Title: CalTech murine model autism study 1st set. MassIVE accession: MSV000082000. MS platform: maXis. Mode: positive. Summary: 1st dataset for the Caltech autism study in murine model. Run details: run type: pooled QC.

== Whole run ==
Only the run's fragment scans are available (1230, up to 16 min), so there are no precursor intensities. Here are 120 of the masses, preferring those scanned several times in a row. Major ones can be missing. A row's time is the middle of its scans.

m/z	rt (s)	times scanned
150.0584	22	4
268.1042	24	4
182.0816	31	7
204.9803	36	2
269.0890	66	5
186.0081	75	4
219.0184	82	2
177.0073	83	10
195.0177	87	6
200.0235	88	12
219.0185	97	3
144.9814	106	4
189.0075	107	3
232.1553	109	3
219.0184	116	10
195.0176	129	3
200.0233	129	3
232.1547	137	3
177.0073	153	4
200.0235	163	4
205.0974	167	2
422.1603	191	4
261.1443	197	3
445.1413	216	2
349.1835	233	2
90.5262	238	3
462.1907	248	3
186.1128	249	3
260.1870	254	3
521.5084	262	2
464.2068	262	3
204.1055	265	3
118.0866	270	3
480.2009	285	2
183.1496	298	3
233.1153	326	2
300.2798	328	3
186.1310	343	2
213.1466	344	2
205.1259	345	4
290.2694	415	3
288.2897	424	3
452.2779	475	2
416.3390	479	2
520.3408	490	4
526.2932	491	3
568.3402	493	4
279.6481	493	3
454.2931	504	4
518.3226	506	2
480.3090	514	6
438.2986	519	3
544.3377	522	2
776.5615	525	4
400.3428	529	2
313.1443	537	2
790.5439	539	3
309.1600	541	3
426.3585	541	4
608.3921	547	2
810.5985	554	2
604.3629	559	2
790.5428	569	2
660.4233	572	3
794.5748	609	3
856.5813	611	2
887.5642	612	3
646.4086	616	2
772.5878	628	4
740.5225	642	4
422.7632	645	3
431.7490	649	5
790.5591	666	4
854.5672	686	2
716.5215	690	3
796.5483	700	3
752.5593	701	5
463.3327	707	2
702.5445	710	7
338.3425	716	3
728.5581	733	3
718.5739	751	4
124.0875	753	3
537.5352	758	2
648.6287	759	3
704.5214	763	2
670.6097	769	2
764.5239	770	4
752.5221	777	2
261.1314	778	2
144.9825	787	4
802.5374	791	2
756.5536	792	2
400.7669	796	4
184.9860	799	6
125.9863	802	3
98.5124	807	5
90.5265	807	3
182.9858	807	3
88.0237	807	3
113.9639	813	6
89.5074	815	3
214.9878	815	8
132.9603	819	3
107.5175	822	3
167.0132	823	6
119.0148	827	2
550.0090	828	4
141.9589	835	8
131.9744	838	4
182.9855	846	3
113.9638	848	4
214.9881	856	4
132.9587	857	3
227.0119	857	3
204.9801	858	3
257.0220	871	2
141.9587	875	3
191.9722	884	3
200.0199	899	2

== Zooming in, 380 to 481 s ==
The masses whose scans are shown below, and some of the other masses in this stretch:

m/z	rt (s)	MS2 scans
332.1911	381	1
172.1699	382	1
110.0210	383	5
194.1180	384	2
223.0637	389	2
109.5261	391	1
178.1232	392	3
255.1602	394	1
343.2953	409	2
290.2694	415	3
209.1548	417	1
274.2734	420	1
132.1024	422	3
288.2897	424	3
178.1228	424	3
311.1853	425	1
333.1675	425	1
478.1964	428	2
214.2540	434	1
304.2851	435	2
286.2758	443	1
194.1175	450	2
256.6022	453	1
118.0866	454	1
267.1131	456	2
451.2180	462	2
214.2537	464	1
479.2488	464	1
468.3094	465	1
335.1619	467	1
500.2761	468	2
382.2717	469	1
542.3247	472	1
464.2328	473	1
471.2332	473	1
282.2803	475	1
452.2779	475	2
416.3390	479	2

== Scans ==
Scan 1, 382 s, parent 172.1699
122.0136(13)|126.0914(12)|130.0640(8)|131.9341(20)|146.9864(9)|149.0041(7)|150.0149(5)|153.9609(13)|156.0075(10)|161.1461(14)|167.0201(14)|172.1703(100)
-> Best ion formula, uncertain: C10H22NO+.

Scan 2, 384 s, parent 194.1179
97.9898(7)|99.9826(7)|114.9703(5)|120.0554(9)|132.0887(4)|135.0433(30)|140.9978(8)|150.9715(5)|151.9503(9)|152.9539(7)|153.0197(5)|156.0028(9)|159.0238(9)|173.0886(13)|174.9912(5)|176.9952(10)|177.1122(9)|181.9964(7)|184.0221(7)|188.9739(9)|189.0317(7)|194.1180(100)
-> Best ion formula, uncertain: C11H16NO2+.

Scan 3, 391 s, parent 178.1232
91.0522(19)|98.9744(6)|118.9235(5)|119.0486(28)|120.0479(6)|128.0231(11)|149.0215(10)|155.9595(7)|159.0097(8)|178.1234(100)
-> Best ion formula, uncertain: C11H16NO+.

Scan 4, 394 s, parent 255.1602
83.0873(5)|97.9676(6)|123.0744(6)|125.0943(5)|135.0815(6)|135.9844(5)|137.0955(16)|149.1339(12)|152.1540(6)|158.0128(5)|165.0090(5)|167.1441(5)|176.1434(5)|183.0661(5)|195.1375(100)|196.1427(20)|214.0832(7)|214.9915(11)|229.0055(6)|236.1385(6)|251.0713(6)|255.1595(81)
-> Best ion formula, uncertain: C14H23O4+. This scan alone may not settle the call.
Annotated peaks: m/z 137.0955 C9H13O+; m/z 195.1375 C12H19O2+ loss of C2H4O2; m/z 255.1595 C14H23O4+ (precursor)

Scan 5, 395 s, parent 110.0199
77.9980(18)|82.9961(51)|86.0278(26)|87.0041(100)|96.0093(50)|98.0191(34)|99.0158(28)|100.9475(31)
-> Reads as inorganic or metal-containing ion.

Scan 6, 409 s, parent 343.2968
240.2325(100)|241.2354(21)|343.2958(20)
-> Composition C19H39N2O3+; not identified further. This scan alone may not settle the call.
Annotated peaks: m/z 240.2325 C15H30NO+; m/z 343.2958 C19H39N2O3+ (precursor)

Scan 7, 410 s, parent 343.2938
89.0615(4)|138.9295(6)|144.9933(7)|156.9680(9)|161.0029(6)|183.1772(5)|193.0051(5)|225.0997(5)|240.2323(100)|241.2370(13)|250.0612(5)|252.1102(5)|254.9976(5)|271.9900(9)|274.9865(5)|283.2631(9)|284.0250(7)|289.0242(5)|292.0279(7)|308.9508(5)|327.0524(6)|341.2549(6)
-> Best ion formula, uncertain: C19H39N2O3+.
Annotated peaks: m/z 240.2323 C15H30NO+; m/z 283.2631 C18H35O2+ loss of CH4N2O

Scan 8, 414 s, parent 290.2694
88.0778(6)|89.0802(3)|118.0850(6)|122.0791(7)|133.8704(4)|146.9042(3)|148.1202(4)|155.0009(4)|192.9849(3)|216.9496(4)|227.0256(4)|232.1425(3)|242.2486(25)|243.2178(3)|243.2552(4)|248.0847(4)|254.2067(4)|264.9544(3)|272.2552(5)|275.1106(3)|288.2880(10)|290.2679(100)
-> Best ion formula, uncertain: C16H36NO3+.

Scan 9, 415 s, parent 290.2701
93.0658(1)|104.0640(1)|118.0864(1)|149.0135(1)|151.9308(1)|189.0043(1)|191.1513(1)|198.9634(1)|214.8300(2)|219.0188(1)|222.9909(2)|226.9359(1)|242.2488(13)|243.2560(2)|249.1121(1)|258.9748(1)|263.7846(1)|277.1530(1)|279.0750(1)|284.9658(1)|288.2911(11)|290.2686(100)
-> Best ion formula, uncertain: C16H36NO3+. This scan alone may not settle the call.

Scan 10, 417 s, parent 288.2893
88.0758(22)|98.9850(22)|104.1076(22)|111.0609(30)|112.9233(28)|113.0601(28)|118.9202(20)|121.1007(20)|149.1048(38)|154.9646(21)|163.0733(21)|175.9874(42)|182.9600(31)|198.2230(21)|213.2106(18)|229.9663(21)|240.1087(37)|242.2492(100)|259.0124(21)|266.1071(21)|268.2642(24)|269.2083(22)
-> No confident match or formula.

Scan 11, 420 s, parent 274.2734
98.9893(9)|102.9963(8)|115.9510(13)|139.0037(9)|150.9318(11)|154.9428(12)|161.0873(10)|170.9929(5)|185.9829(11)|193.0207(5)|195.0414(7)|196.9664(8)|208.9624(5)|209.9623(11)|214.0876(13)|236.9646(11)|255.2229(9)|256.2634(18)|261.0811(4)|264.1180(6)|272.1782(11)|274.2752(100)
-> Best ion formula, uncertain: C16H36NO2+.

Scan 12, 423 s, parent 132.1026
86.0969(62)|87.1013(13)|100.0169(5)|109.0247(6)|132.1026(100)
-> Best ion formula, uncertain: C6H14NO2+. This scan alone may not settle the call.
Candidates for C6H13NO2 [M+H]+, with the chance of each: Leucine, CC(C)CC(N)C(=O)O: 39%; Isoleucine, CCC(C)C(N)C(=O)O: 4%; something else: 57%
Annotated peaks: m/z 86.0969 C5H12N+ loss of CH2O2; m/z 132.1026 C6H14NO2+ (precursor)

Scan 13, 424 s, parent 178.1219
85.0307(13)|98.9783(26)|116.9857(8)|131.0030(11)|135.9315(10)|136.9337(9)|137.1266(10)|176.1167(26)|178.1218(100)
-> Best ion formula, uncertain: C11H16NO+. This scan alone may not settle the call.

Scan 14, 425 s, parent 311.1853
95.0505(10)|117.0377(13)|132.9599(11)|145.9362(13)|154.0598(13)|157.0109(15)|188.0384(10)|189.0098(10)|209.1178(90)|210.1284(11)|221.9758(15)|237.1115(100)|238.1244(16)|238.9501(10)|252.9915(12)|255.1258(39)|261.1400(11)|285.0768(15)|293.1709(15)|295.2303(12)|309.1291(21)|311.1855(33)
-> Best ion formula, uncertain: C17H27O5+.

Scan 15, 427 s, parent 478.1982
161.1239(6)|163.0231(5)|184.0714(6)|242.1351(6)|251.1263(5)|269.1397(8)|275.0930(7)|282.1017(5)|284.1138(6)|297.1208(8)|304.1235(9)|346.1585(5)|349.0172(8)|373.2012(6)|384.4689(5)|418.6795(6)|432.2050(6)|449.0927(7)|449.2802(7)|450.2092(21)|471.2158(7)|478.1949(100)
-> Best ion formula, uncertain: C26H28N3O6+. This scan alone may not settle the call.

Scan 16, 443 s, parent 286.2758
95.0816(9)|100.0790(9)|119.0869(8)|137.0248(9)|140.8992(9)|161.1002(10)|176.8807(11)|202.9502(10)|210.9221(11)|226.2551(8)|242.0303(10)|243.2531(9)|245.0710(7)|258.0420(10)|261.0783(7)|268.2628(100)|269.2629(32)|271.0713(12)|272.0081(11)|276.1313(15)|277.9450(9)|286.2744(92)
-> Composition C17H36NO2+; not identified further. This scan alone may not settle the call.

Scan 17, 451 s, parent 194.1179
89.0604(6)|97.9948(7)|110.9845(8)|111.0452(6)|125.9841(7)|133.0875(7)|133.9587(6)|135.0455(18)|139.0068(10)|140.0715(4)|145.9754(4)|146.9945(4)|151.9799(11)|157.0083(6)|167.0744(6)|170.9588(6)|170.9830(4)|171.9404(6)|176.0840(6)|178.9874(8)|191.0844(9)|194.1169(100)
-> Best ion formula, uncertain: C11H16NO2+. This scan alone may not settle the call.

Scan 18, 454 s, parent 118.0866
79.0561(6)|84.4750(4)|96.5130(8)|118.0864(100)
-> Best ion formula, uncertain: C5H12NO2+. This scan alone may not settle the call.

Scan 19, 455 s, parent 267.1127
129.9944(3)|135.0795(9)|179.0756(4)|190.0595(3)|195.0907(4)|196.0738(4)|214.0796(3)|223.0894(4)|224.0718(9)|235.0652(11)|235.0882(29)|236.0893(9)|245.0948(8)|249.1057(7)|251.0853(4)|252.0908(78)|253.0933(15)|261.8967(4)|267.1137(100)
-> Composition C16H15N2O2+; not identified further. This scan alone may not settle the call.

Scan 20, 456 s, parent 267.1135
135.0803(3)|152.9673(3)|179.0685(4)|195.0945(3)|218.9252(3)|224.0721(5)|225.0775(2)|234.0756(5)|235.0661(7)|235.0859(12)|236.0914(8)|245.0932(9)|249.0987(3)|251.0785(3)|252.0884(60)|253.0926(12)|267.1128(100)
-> Likely formula C16H14N2O2 ([M+H]+, ion C16H15N2O2+). This scan alone may not settle the call.
Candidates for C16H14N2O2 [M+H]+, with the chance of each: COc1ccc(C=C(C#N)c2cccnc2)cc1OC: 33%; something else: 67%
Annotated peaks: m/z 135.0803 C9H11O+; m/z 235.0859 C15H11N2O+ loss of CH4O; m/z 252.0884 C15H12N2O2+•; m/z 267.1128 C16H15N2O2+ (precursor)

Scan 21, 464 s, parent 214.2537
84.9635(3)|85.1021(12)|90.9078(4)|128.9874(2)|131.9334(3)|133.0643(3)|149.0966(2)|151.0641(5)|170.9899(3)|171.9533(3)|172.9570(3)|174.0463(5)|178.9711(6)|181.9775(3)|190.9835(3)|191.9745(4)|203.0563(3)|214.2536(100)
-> Best ion formula, uncertain: C14H32N+. This scan alone may not settle the call.

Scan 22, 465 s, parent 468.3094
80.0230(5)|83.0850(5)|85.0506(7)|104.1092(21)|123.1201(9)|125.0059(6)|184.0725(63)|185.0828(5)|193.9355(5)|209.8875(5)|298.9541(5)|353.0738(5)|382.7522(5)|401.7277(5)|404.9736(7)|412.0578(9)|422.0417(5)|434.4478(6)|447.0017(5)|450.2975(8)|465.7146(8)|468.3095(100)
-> Best ion formula, uncertain: C22H47NO7P+.

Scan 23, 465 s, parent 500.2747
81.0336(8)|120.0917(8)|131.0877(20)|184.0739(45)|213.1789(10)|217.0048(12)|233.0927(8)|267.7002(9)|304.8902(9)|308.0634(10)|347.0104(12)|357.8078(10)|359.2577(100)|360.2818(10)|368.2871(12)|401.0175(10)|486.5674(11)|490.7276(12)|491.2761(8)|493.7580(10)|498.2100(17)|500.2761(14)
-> Best ion formula, uncertain: C25H43NO7P+.
Annotated peaks: m/z 81.0336 C5H5O+; m/z 217.0048 C11H6O3P+; m/z 233.0927 C10H18O4P+; m/z 359.2577 C23H35O3+; m/z 500.2761 C25H43NO7P+ (precursor)

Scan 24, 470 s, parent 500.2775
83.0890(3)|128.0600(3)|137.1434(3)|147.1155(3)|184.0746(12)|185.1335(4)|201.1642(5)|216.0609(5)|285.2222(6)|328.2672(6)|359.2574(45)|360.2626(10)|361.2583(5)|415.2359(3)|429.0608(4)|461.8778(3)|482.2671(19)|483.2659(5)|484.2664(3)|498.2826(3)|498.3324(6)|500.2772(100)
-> Best ion formula, uncertain: C25H43NO7P+.
Annotated peaks: m/z 147.1155 C11H15+; m/z 201.1642 C15H21+; m/z 216.0609 C5H15NO6P+; m/z 285.2222 C20H29O+; m/z 359.2574 C23H35O3+; m/z 482.2671 C25H41NO6P+ loss of H2O; m/z 500.2772 C25H43NO7P+ (precursor)

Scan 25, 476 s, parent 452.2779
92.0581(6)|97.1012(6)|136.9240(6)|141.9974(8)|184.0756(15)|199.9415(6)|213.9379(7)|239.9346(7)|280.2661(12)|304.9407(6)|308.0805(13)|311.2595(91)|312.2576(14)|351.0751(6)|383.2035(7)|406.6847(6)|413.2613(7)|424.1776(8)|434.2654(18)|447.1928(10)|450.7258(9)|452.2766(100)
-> Best ion formula, uncertain: C21H43NO7P+.

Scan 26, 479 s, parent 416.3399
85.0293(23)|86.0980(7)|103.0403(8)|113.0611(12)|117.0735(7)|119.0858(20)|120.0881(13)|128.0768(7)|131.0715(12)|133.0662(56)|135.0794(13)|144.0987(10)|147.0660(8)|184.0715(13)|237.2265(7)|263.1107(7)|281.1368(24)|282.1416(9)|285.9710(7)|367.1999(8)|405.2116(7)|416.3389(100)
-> Unassigned.

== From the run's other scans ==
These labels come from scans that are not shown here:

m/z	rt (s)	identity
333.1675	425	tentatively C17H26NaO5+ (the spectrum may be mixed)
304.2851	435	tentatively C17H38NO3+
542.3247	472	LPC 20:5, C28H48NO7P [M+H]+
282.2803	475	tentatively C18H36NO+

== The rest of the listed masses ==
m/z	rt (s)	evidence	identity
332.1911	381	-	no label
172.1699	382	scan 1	tentatively C10H22NO+
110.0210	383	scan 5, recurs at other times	probably an inorganic or metal-containing ion (perhaps background, or a peak's tail)
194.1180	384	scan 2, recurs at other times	tentatively C11H16NO2+ (perhaps background, or a peak's tail)
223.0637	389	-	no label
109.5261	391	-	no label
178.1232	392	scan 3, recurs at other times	tentatively C11H16NO+ (perhaps background, or a peak's tail)
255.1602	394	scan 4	tentatively C14H23O4+
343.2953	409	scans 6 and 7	probably C19H39N2O3+
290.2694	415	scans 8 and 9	tentatively C16H36NO3+
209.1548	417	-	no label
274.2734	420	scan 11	tentatively C16H36NO2+
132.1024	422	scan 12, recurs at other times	tentatively C6H14NO2+ (perhaps background, or a peak's tail)
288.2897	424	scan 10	no label
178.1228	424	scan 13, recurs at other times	tentatively C11H16NO+ (perhaps background, or a peak's tail)
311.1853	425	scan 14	tentatively C17H27O5+
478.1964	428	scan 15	tentatively C26H28N3O6+
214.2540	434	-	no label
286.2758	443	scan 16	probably C17H36NO2+
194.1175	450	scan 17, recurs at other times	tentatively C11H16NO2+ (perhaps background, or a peak's tail)
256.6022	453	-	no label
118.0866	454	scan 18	tentatively C5H12NO2+
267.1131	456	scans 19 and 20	probably C16H14N2O2 [M+H]+
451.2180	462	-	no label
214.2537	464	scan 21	tentatively C14H32N+
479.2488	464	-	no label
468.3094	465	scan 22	tentatively C22H47NO7P+
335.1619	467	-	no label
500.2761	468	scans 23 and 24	tentatively C25H43NO7P+
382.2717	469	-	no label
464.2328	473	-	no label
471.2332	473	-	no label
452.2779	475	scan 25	tentatively C21H43NO7P+
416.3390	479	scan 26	no label